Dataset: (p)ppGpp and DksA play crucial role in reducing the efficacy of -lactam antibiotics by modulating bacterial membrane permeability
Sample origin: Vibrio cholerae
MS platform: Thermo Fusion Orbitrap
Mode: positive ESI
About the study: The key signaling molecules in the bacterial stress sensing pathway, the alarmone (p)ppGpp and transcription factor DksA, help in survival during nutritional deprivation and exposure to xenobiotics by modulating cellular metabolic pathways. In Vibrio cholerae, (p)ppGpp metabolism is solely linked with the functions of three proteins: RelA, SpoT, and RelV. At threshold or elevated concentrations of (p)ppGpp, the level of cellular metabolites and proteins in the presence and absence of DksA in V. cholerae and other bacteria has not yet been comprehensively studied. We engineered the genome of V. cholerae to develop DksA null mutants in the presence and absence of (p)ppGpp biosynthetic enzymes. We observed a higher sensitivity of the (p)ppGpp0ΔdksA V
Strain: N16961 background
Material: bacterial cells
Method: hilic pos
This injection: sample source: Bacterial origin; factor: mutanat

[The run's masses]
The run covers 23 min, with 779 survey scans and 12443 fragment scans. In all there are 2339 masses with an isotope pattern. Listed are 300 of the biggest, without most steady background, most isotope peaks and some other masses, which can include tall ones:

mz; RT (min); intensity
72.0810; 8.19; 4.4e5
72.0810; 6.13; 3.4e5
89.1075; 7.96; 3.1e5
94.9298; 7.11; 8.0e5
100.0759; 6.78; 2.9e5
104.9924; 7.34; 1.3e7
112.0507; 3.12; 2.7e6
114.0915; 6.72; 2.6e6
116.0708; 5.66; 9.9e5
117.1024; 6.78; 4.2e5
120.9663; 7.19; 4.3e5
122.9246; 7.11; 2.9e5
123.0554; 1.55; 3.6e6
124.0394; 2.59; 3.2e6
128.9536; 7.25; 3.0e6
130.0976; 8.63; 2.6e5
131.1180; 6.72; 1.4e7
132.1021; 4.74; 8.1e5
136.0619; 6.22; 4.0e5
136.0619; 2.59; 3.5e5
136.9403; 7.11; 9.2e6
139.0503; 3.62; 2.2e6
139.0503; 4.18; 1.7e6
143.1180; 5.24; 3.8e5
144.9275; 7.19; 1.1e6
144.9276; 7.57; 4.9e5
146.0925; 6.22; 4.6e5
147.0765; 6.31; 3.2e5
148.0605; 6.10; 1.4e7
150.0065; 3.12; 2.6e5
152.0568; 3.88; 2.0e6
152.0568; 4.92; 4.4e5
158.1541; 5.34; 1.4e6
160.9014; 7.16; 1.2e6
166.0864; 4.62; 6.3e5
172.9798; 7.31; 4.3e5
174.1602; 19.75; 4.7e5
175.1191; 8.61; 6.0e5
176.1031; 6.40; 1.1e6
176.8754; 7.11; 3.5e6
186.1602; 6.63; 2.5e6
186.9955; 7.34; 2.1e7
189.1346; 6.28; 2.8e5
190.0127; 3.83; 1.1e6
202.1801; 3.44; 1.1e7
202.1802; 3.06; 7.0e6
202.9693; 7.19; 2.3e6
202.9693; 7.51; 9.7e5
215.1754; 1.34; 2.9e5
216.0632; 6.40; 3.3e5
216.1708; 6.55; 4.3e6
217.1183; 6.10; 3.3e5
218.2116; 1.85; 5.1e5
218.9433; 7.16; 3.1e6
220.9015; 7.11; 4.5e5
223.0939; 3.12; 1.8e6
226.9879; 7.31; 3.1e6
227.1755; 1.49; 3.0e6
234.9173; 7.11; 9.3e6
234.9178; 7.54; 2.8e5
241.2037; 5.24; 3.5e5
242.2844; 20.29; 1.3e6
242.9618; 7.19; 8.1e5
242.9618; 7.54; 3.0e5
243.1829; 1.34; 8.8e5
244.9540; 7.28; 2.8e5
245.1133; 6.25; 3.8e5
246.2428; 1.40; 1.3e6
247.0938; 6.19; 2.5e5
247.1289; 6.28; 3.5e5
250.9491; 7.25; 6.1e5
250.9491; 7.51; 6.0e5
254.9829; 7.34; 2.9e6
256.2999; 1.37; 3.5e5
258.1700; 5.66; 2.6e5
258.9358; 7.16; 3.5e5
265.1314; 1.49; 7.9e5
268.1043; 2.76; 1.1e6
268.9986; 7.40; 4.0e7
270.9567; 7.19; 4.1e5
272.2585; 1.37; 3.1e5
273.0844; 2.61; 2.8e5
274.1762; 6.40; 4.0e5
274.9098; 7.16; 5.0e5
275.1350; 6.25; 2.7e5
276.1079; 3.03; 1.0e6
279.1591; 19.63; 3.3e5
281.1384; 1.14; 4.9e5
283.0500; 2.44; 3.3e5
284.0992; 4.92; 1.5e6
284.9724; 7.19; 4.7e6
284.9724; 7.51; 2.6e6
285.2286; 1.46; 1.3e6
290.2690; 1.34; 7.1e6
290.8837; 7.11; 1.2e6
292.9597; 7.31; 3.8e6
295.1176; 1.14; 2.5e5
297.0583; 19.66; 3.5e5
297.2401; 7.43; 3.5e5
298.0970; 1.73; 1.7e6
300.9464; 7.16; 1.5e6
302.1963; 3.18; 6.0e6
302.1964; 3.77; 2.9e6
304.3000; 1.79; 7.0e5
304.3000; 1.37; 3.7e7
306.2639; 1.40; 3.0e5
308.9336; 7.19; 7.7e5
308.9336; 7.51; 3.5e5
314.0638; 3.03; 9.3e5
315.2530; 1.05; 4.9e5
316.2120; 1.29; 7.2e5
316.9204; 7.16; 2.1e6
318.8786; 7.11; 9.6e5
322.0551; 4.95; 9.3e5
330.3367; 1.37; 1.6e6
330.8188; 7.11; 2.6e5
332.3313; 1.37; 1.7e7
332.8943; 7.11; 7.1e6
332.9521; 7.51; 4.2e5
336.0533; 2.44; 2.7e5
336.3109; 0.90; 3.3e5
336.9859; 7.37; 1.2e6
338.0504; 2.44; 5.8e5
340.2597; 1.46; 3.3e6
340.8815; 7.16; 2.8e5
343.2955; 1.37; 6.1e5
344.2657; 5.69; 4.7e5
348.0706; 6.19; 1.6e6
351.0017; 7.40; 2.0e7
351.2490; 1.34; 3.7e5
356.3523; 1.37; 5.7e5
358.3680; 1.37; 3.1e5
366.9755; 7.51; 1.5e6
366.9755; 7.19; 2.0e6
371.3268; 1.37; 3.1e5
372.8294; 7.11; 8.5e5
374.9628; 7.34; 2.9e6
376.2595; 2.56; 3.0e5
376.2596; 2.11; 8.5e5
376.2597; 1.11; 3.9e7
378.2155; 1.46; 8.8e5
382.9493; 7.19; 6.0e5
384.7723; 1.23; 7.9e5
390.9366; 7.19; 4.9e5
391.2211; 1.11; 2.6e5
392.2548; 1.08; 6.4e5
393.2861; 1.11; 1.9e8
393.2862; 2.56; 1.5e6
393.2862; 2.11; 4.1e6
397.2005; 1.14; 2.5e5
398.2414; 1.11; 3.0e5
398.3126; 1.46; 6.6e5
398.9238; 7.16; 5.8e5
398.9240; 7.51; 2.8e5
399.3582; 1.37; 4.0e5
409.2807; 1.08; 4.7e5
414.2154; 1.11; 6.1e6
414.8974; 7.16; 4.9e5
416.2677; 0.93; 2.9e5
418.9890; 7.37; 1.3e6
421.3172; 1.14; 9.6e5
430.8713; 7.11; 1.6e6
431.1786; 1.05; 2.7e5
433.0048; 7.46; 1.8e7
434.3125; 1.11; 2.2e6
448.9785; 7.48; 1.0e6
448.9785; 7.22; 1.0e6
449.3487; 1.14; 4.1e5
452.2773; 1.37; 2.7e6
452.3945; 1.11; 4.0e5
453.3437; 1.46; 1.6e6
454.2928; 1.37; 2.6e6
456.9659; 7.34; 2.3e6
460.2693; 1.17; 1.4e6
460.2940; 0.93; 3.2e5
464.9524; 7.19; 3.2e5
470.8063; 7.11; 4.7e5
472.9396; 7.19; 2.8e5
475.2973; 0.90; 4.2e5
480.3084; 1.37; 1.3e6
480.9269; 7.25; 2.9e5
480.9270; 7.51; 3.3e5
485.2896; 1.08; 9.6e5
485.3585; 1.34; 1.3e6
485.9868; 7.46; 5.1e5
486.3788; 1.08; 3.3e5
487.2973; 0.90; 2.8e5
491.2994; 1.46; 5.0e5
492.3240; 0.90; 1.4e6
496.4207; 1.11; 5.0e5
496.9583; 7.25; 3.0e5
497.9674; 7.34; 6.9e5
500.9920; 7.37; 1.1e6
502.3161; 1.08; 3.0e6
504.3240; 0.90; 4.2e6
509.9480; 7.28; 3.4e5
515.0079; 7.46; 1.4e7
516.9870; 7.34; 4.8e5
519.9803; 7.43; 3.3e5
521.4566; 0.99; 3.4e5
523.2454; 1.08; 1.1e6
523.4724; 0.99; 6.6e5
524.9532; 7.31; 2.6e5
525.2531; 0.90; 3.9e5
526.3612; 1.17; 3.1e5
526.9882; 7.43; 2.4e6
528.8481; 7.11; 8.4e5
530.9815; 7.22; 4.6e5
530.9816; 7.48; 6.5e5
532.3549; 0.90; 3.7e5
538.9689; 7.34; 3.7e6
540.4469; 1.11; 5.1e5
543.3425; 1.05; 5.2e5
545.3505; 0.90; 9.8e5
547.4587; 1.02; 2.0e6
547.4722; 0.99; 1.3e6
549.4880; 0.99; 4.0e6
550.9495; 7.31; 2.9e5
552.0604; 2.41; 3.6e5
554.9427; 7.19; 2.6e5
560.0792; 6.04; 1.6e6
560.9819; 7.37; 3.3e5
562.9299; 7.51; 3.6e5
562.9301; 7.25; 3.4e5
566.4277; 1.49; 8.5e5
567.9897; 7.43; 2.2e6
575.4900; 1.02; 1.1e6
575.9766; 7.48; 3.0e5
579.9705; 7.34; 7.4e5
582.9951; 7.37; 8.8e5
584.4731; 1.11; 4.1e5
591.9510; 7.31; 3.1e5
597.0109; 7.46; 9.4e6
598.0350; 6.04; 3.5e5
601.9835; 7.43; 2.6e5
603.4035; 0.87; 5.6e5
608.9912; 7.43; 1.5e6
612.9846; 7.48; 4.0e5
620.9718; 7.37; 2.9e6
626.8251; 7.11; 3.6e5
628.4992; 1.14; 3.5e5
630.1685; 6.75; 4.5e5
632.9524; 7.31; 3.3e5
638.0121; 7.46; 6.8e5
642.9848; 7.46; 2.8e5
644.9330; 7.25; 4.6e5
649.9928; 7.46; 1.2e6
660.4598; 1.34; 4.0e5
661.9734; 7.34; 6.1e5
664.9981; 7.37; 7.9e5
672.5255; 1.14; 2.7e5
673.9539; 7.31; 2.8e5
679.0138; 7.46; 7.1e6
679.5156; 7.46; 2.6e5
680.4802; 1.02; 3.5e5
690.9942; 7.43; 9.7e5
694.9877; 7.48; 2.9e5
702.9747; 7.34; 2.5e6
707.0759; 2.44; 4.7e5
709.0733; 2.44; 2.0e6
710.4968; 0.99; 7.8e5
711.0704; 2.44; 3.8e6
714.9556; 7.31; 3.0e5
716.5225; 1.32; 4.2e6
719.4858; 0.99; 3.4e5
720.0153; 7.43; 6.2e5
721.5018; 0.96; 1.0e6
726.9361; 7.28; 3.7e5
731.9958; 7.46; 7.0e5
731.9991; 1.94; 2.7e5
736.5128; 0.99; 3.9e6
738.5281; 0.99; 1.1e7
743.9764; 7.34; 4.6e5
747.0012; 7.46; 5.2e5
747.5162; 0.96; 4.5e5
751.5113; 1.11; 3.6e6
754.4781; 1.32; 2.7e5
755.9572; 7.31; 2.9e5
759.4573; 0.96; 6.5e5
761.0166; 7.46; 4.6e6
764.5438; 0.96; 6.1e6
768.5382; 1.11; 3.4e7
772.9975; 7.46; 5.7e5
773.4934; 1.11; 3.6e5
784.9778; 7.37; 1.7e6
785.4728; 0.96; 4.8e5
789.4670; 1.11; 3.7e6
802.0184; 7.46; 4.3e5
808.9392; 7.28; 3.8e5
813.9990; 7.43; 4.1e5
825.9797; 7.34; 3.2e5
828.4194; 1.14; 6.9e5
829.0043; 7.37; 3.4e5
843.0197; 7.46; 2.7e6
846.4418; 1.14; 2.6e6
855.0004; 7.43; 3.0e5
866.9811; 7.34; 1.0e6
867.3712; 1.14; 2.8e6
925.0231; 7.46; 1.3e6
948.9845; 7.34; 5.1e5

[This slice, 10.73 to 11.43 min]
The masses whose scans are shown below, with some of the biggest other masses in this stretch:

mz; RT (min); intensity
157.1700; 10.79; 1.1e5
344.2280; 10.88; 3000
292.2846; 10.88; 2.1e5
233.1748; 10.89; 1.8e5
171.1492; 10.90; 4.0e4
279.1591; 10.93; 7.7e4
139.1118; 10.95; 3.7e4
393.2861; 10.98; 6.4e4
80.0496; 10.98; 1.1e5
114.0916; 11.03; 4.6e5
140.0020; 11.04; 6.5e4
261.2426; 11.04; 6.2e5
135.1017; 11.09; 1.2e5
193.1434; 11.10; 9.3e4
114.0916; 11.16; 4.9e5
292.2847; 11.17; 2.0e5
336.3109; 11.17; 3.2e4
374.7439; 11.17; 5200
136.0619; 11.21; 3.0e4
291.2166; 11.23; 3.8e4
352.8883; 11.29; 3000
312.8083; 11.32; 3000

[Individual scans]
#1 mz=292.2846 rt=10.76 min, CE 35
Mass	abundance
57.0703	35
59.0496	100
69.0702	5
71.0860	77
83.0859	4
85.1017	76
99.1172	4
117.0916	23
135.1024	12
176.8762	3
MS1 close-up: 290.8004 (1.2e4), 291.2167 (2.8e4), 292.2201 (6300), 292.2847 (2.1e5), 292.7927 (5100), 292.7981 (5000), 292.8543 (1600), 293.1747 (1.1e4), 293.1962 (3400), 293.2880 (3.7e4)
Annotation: C16H38NO3+; most likely C16H34O3 as [M+NH4]+. No structure assigned. Confidence 0.95.
Annotated peaks: m/z 57.0703 C4H9+; m/z 59.0496 C3H7O+; m/z 69.0702 C5H9+; m/z 71.0860 C5H11+; m/z 85.1017 C6H13+; m/z 99.1172 C7H15+; m/z 117.0916 C6H13O2+; m/z 135.1024 C6H15O3+

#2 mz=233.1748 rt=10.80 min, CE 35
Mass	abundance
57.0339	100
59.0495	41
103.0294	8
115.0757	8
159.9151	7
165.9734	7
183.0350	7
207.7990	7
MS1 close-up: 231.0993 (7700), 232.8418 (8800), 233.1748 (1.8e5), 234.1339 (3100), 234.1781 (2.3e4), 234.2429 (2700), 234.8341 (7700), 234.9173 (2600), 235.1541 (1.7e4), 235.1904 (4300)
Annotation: Composition C12H25O4+; not identified further. Confidence 0.98.
Ranked candidates: 5% C=CCOCC(C)OCC(C)OCC(C)O as [M+H]+; 5% Tetrapropylene glycol, CC(O)COC(C)COC(C)COC(C)CO as [M+H-H2O]+; 90% other
Annotated peaks: m/z 57.0339 C3H5O+; m/z 59.0495 C3H7O+; m/z 115.0757 C6H11O2+

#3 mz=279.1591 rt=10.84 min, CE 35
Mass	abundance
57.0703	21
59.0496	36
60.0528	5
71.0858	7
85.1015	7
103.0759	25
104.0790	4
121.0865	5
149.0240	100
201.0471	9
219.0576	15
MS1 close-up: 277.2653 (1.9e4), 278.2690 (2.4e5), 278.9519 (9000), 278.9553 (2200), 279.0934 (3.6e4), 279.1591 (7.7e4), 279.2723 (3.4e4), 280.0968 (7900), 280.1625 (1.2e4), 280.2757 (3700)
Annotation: Composition C16H23O4+; not identified further. Confidence 1.00.
Ranked candidates for C16H22O4 [M+H]+: 15% Diisobutyl phthalate, CC(C)COC(=O)c1ccccc1C(=O)OCC(C)C; 7% Octyl hydrogen phthalate, CCCCCCCCOC(=O)c1ccccc1C(=O)O; 5% Dibutyl phthalate, CCCCOC(=O)c1ccccc1C(=O)OCCCC; 73% other
Annotated peaks: m/z 57.0703 C4H9+; m/z 59.0496 C3H7O+; m/z 71.0858 C5H11+; m/z 85.1015 C6H13+; m/z 103.0759 C5H11O2+; m/z 121.0865 C5H13O3+; m/z 149.0240 C8H5O3+

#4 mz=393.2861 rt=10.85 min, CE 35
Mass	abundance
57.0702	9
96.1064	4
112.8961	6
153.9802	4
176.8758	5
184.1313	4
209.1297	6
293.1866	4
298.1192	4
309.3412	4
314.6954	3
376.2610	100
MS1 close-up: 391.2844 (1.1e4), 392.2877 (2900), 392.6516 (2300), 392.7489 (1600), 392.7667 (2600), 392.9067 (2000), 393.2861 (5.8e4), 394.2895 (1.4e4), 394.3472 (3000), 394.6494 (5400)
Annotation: [M+NH4]+ of C21H33N3O3; a weak lead is CC(C)(C)C(=O)Nc1cc(NC(=O)C(C)(C)C)cc(NC(=O)C(C)(C)C)c1 or something close to it. Confidence 0.51.
Ranked candidates for C21H33N3O3 [M+NH4]+: 42% CC(C)(C)C(=O)Nc1cc(NC(=O)C(C)(C)C)cc(NC(=O)C(C)(C)C)c1; 58% other
Annotated peaks: m/z 57.0702 C4H9+; m/z 209.1297 C11H17N2O2+; m/z 293.1866 C16H25N2O3+; m/z 376.2610 C21H34N3O3+

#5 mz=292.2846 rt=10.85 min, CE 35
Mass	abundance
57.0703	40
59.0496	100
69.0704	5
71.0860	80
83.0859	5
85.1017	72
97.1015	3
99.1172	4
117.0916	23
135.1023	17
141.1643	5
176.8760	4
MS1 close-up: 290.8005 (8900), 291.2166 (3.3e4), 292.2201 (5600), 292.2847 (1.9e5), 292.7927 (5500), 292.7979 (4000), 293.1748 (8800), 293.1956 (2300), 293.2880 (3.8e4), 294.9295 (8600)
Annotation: C16H38NO3+; most likely C16H34O3 as [M+NH4]+. No structure assigned. Confidence 0.95.
Annotated peaks: m/z 57.0703 C4H9+; m/z 59.0496 C3H7O+; m/z 69.0704 C5H9+; m/z 71.0860 C5H11+; m/z 83.0859 C6H11+; m/z 85.1017 C6H13+; m/z 117.0916 C6H13O2+; m/z 135.1023 C6H15O3+; m/z 141.1643 C10H21+

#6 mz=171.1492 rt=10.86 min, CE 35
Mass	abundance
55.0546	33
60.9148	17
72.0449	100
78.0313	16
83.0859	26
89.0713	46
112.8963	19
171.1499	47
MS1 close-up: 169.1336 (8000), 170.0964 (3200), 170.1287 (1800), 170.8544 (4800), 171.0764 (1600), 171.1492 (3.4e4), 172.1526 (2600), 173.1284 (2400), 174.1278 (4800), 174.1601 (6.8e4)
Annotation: [M+H]+ of C9H18N2O; best candidate, uncertain: 3-Cyclohexyl-1,1-dimethylurea, CN(C)C(=O)NC1CCCCC1. Confidence 0.59.
Ranked candidates for C9H18N2O [M+H]+: 59% 3-Cyclohexyl-1,1-dimethylurea, CN(C)C(=O)NC1CCCCC1; 5% N,N,4,4,6-pentamethyl-5,6-dihydro-1,3-oxazin-2-amine, CC1CC(C)(C)N=C(N(C)C)O1; 36% other
Annotated peaks: m/z 55.0546 C4H7+; m/z 72.0449 C3H6NO+; m/z 83.0859 C6H11+; m/z 89.0713 C3H9N2O+; m/z 171.1499 C9H19N2O+ precursor

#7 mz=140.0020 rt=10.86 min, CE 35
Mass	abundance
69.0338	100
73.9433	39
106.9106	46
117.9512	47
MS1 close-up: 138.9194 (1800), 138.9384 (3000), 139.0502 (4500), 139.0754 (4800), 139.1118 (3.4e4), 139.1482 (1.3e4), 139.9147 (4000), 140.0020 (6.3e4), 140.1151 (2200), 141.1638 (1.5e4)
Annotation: Reads as inorganic or metal-containing ion. Confidence 0.65.

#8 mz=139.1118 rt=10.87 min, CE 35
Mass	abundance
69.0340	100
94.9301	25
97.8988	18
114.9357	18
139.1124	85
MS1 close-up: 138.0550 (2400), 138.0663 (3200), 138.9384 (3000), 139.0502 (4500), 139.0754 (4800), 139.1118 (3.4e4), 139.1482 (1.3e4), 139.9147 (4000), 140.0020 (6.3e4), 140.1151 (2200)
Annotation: Composition C9H15O+; not identified further. Confidence 0.95.
Ranked candidates for C9H14O [M+H]+: 34% Isophorone, CC1=CC(=O)CC(C)(C)C1; 66% other
Annotated peaks: m/z 69.0340 C4H5O+; m/z 139.1124 C9H15O+ precursor

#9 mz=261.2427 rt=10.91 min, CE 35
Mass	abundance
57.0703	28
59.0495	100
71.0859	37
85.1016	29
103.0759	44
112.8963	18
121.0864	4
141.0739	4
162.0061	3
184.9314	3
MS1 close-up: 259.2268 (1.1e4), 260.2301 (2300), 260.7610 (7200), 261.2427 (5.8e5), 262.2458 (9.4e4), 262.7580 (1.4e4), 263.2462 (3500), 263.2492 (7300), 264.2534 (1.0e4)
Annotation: C15H33O3+; most likely C15H32O3 as [M+H]+. No structure assigned. Confidence 0.97. Likely class: Organooxygen compounds.
Ranked candidates for C15H32O3 [M+H]+: 45% 1-[2-(2-methoxyethoxy)ethoxy]decane, CCCCCCCCCCOCCOCCOC; 55% other
Annotated peaks: m/z 57.0703 C4H9+; m/z 59.0495 C3H7O+; m/z 71.0859 C5H11+; m/z 85.1016 C6H13+; m/z 103.0759 C5H11O2+

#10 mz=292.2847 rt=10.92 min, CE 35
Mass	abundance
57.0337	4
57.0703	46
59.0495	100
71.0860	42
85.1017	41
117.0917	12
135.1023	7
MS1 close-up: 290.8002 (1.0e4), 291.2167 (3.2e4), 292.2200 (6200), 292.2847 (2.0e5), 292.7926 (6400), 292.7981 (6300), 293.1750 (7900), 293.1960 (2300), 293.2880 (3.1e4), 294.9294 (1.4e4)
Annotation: C16H38NO3+; most likely C16H34O3 as [M+NH4]+. No structure assigned. Confidence 0.95.
Annotated peaks: m/z 57.0337 C3H5O+; m/z 57.0703 C4H9+; m/z 59.0495 C3H7O+; m/z 71.0860 C5H11+; m/z 85.1017 C6H13+; m/z 117.0917 C6H13O2+; m/z 135.1023 C6H15O3+

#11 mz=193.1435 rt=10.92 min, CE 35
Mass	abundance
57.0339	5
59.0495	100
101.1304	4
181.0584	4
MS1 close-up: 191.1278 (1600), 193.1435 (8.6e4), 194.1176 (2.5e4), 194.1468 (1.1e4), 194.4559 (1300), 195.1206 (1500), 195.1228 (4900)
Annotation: Composition C9H21O4+; not identified further. Confidence 0.98.
Annotated peaks: m/z 57.0339 C3H5O+; m/z 59.0495 C3H7O+

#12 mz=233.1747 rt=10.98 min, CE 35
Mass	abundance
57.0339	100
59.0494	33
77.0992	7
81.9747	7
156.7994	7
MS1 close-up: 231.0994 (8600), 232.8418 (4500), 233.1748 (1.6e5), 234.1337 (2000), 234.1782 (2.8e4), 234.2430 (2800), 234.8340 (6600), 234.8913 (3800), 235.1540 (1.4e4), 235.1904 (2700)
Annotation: Composition C12H25O4+; not identified further. Confidence 0.91.
Ranked candidates: 7% CC=COC(C)COCC(C)OCC(C)O as [M+H]+ (in silico); 6% Tetrapropylene glycol, CC(O)COC(C)COC(C)COC(C)CO as [M+H-H2O]+; 4% 3-[3-(3-prop-2-enoxypropoxy)propoxy]propan-1-ol, C=CCOCCCOCCCOCCCO as [M+H]+; 83% other
Annotated peaks: m/z 57.0339 C3H5O+; m/z 59.0494 C3H7O+

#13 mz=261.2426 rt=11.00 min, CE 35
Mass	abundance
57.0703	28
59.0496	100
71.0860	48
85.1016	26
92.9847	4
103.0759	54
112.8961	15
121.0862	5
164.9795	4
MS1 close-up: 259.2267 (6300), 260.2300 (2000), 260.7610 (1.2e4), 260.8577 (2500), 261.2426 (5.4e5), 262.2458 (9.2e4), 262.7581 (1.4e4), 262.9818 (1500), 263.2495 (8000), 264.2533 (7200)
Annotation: C15H33O3+; most likely C15H32O3 as [M+H]+. No structure assigned. Confidence 0.97.
Ranked candidates for C15H32O3 [M+H]+: 45% 1-[2-(2-methoxyethoxy)ethoxy]decane, CCCCCCCCCCOCCOCCOC; 55% other
Annotated peaks: m/z 57.0703 C4H9+; m/z 59.0496 C3H7O+; m/z 71.0860 C5H11+; m/z 85.1016 C6H13+; m/z 103.0759 C5H11O2+; m/z 121.0862 C5H13O3+

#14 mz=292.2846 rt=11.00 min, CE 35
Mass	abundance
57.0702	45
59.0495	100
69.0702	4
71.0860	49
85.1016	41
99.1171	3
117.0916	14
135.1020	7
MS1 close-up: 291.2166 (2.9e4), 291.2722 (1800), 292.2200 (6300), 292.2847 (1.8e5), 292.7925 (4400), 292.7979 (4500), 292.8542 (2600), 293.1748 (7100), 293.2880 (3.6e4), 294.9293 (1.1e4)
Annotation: C16H38NO3+; most likely C16H34O3 as [M+NH4]+. No structure assigned. Confidence 0.95.
Annotated peaks: m/z 57.0702 C4H9+; m/z 59.0495 C3H7O+; m/z 71.0860 C5H11+; m/z 85.1016 C6H13+; m/z 117.0916 C6H13O2+; m/z 135.1020 C6H15O3+

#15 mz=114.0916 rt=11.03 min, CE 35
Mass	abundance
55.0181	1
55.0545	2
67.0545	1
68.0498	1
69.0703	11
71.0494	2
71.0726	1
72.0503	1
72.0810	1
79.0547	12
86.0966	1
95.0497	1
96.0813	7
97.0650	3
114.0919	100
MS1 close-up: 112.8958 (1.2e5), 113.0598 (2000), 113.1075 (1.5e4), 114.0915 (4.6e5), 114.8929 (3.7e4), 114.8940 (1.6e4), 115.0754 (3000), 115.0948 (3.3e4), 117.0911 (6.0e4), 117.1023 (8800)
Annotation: Composition C6H12NO+; not identified further. Confidence 1.00.
Annotated peaks: m/z 55.0181 C3H3O+; m/z 55.0545 C4H7+; m/z 67.0545 C5H7+; m/z 68.0498 C4H6N+; m/z 69.0703 C5H9+; m/z 71.0494 C4H7O+; m/z 72.0810 C4H10N+; m/z 79.0547 C6H7+; m/z 86.0966 C5H12N+; m/z 96.0813 C6H10N+; m/z 97.0650 C6H9O+; m/z 114.0919 C6H12NO+ precursor

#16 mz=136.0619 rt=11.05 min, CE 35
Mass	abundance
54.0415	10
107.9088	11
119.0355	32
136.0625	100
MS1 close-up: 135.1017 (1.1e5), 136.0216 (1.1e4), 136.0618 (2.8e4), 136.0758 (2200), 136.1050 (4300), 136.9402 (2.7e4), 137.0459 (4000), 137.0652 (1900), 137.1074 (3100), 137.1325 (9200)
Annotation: Composition C5H6N5+; not identified further. Confidence 1.00.
Annotated peaks: m/z 119.0355 C5H3N4+; m/z 136.0625 C5H6N5+ precursor

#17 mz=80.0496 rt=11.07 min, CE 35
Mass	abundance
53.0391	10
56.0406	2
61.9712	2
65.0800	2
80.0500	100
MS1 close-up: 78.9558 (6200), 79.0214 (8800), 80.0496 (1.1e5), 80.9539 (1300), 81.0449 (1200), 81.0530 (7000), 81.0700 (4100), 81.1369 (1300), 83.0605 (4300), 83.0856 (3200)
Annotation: Composition C5H6N+; not identified further. Confidence 1.00.
Annotated peaks: m/z 53.0391 C4H5+; m/z 80.0500 C5H6N+ precursor

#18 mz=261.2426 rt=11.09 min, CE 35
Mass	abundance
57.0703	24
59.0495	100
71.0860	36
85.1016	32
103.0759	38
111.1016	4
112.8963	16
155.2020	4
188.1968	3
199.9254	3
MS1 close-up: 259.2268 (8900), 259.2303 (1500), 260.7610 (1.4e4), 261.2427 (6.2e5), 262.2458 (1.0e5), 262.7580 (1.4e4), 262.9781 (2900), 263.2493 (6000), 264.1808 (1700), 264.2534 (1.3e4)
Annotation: C15H33O3+; most likely C15H32O3 as [M+H]+. No structure assigned. Confidence 0.97. Likely class: Organooxygen compounds.
Ranked candidates for C15H32O3 [M+H]+: 45% 1-[2-(2-methoxyethoxy)ethoxy]decane, CCCCCCCCCCOCCOCCOC; 55% other
Annotated peaks: m/z 57.0703 C4H9+; m/z 59.0495 C3H7O+; m/z 71.0860 C5H11+; m/z 85.1016 C6H13+; m/z 103.0759 C5H11O2+

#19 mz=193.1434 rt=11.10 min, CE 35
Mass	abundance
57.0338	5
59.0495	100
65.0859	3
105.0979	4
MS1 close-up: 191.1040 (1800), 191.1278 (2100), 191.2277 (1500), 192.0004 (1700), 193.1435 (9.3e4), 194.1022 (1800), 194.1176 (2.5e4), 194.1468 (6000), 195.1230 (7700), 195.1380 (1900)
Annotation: Composition C9H21O4+; not identified further. Confidence 0.98.
Annotated peaks: m/z 57.0338 C3H5O+; m/z 59.0495 C3H7O+

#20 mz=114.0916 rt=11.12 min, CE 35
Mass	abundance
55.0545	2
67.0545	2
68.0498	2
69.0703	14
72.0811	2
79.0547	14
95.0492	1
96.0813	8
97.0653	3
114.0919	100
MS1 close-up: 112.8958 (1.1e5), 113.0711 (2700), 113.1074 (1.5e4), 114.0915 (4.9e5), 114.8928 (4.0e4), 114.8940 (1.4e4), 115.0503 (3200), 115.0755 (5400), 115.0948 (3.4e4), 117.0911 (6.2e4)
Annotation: Composition C6H12NO+; not identified further. Confidence 1.00.
Annotated peaks: m/z 55.0545 C4H7+; m/z 67.0545 C5H7+; m/z 68.0498 C4H6N+; m/z 69.0703 C5H9+; m/z 72.0811 C4H10N+; m/z 79.0547 C6H7+; m/z 96.0813 C6H10N+; m/z 97.0653 C6H9O+; m/z 114.0919 C6H12NO+ precursor

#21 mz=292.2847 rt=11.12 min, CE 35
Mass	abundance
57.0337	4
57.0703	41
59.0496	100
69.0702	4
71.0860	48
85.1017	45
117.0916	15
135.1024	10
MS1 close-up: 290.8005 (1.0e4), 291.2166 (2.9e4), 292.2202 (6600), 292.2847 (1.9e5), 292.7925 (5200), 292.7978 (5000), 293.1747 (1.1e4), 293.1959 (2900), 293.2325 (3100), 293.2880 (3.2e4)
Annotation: C16H38NO3+; most likely C16H34O3 as [M+NH4]+. No structure assigned. Confidence 0.95.
Annotated peaks: m/z 57.0703 C4H9+; m/z 59.0496 C3H7O+; m/z 71.0860 C5H11+; m/z 85.1017 C6H13+; m/z 117.0916 C6H13O2+; m/z 135.1024 C6H15O3+

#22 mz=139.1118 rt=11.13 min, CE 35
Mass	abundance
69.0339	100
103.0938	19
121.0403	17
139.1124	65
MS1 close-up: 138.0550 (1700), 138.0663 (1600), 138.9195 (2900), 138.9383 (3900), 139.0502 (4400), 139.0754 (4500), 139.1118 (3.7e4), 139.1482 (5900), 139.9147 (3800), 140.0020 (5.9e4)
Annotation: Composition C9H15O+; not identified further. Confidence 0.97.
Ranked candidates for C9H14O [M+H]+: 36% Isophorone, CC1=CC(=O)CC(C)(C)C1; 64% other
Annotated peaks: m/z 69.0339 C4H5O+; m/z 139.1124 C9H15O+ precursor

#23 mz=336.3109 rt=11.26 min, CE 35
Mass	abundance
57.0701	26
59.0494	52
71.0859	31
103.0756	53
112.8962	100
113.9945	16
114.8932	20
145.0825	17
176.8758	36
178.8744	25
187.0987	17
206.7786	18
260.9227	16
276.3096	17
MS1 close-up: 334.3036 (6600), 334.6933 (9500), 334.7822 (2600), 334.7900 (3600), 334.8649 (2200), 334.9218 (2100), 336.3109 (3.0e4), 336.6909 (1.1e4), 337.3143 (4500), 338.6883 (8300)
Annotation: Ion formula probably C18H42NO4+. This scan alone may not settle the call. Much of the strong signal is not assigned to this ion.

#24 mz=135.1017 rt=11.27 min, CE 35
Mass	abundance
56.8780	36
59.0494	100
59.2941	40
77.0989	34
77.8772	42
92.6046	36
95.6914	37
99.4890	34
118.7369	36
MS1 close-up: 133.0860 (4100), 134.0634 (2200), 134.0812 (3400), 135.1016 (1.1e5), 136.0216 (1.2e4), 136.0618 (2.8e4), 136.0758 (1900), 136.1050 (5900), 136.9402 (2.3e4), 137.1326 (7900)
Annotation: C6H15O3+; most likely C6H14O3 as [M+H]+. No structure assigned. Much of the strong signal is not assigned to this ion.

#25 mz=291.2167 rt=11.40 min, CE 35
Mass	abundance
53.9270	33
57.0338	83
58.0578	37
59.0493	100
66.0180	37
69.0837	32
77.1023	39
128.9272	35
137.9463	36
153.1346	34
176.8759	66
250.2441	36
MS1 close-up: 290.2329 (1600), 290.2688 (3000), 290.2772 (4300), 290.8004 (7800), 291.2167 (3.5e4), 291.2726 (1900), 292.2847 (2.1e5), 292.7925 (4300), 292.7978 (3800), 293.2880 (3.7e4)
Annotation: Ion formula probably C15H31O5+. Much of the strong signal is not assigned to this ion.

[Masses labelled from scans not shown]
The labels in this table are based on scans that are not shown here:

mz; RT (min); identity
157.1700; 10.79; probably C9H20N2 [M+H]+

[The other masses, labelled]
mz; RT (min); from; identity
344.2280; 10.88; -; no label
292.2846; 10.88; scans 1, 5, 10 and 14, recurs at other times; probably C16H34O3 [M+NH4]+ (perhaps background, or a peak's tail)
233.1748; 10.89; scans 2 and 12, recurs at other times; C12H25O4+ (perhaps background, or a peak's tail)
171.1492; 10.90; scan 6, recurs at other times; tentatively 3-Cyclohexyl-1,1-dimethylurea, C9H18N2O [M+H]+ (perhaps background, or a peak's tail)
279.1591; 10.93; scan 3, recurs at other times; C16H23O4+ (perhaps background, or a peak's tail)
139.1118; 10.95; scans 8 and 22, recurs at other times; C9H15O+ (perhaps background, or a peak's tail)
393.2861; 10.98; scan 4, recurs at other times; tentatively CC(C)(C)C(=O)Nc1cc(NC(=O)C(C)(C)C)cc(NC(=O)C(C)(C)C)c1 or an isomer, C21H33N3O3 [M+NH4]+, usually a lab contaminant (perhaps background, or a peak's tail)
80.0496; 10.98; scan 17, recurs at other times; C5H6N+ (perhaps background, or a peak's tail)
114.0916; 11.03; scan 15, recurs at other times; C6H12NO+ (perhaps background, or a peak's tail)
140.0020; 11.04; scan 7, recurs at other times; probably an inorganic or metal-containing ion (perhaps background, or a peak's tail)
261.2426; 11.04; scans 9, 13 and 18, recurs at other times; probably C15H32O3 [M+H]+ (perhaps background, or a peak's tail)
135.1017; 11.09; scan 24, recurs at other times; probably C6H14O3 [M+H]+ (the spectrum may be mixed) (perhaps background, or a peak's tail)
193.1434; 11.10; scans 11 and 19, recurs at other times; C9H21O4+ (perhaps background, or a peak's tail)
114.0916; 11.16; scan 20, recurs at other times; C6H12NO+ (perhaps background, or a peak's tail)
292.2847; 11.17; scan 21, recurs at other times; probably C16H34O3 [M+NH4]+ (perhaps background, or a peak's tail)
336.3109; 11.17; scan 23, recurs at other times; tentatively C18H42NO4+ (the spectrum may be mixed) (perhaps background, or a peak's tail)
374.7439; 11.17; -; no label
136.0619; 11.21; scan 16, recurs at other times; C5H6N5+ (perhaps background, or a peak's tail)
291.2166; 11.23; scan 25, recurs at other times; tentatively C15H31O5+ (the spectrum may be mixed) (perhaps background, or a peak's tail)
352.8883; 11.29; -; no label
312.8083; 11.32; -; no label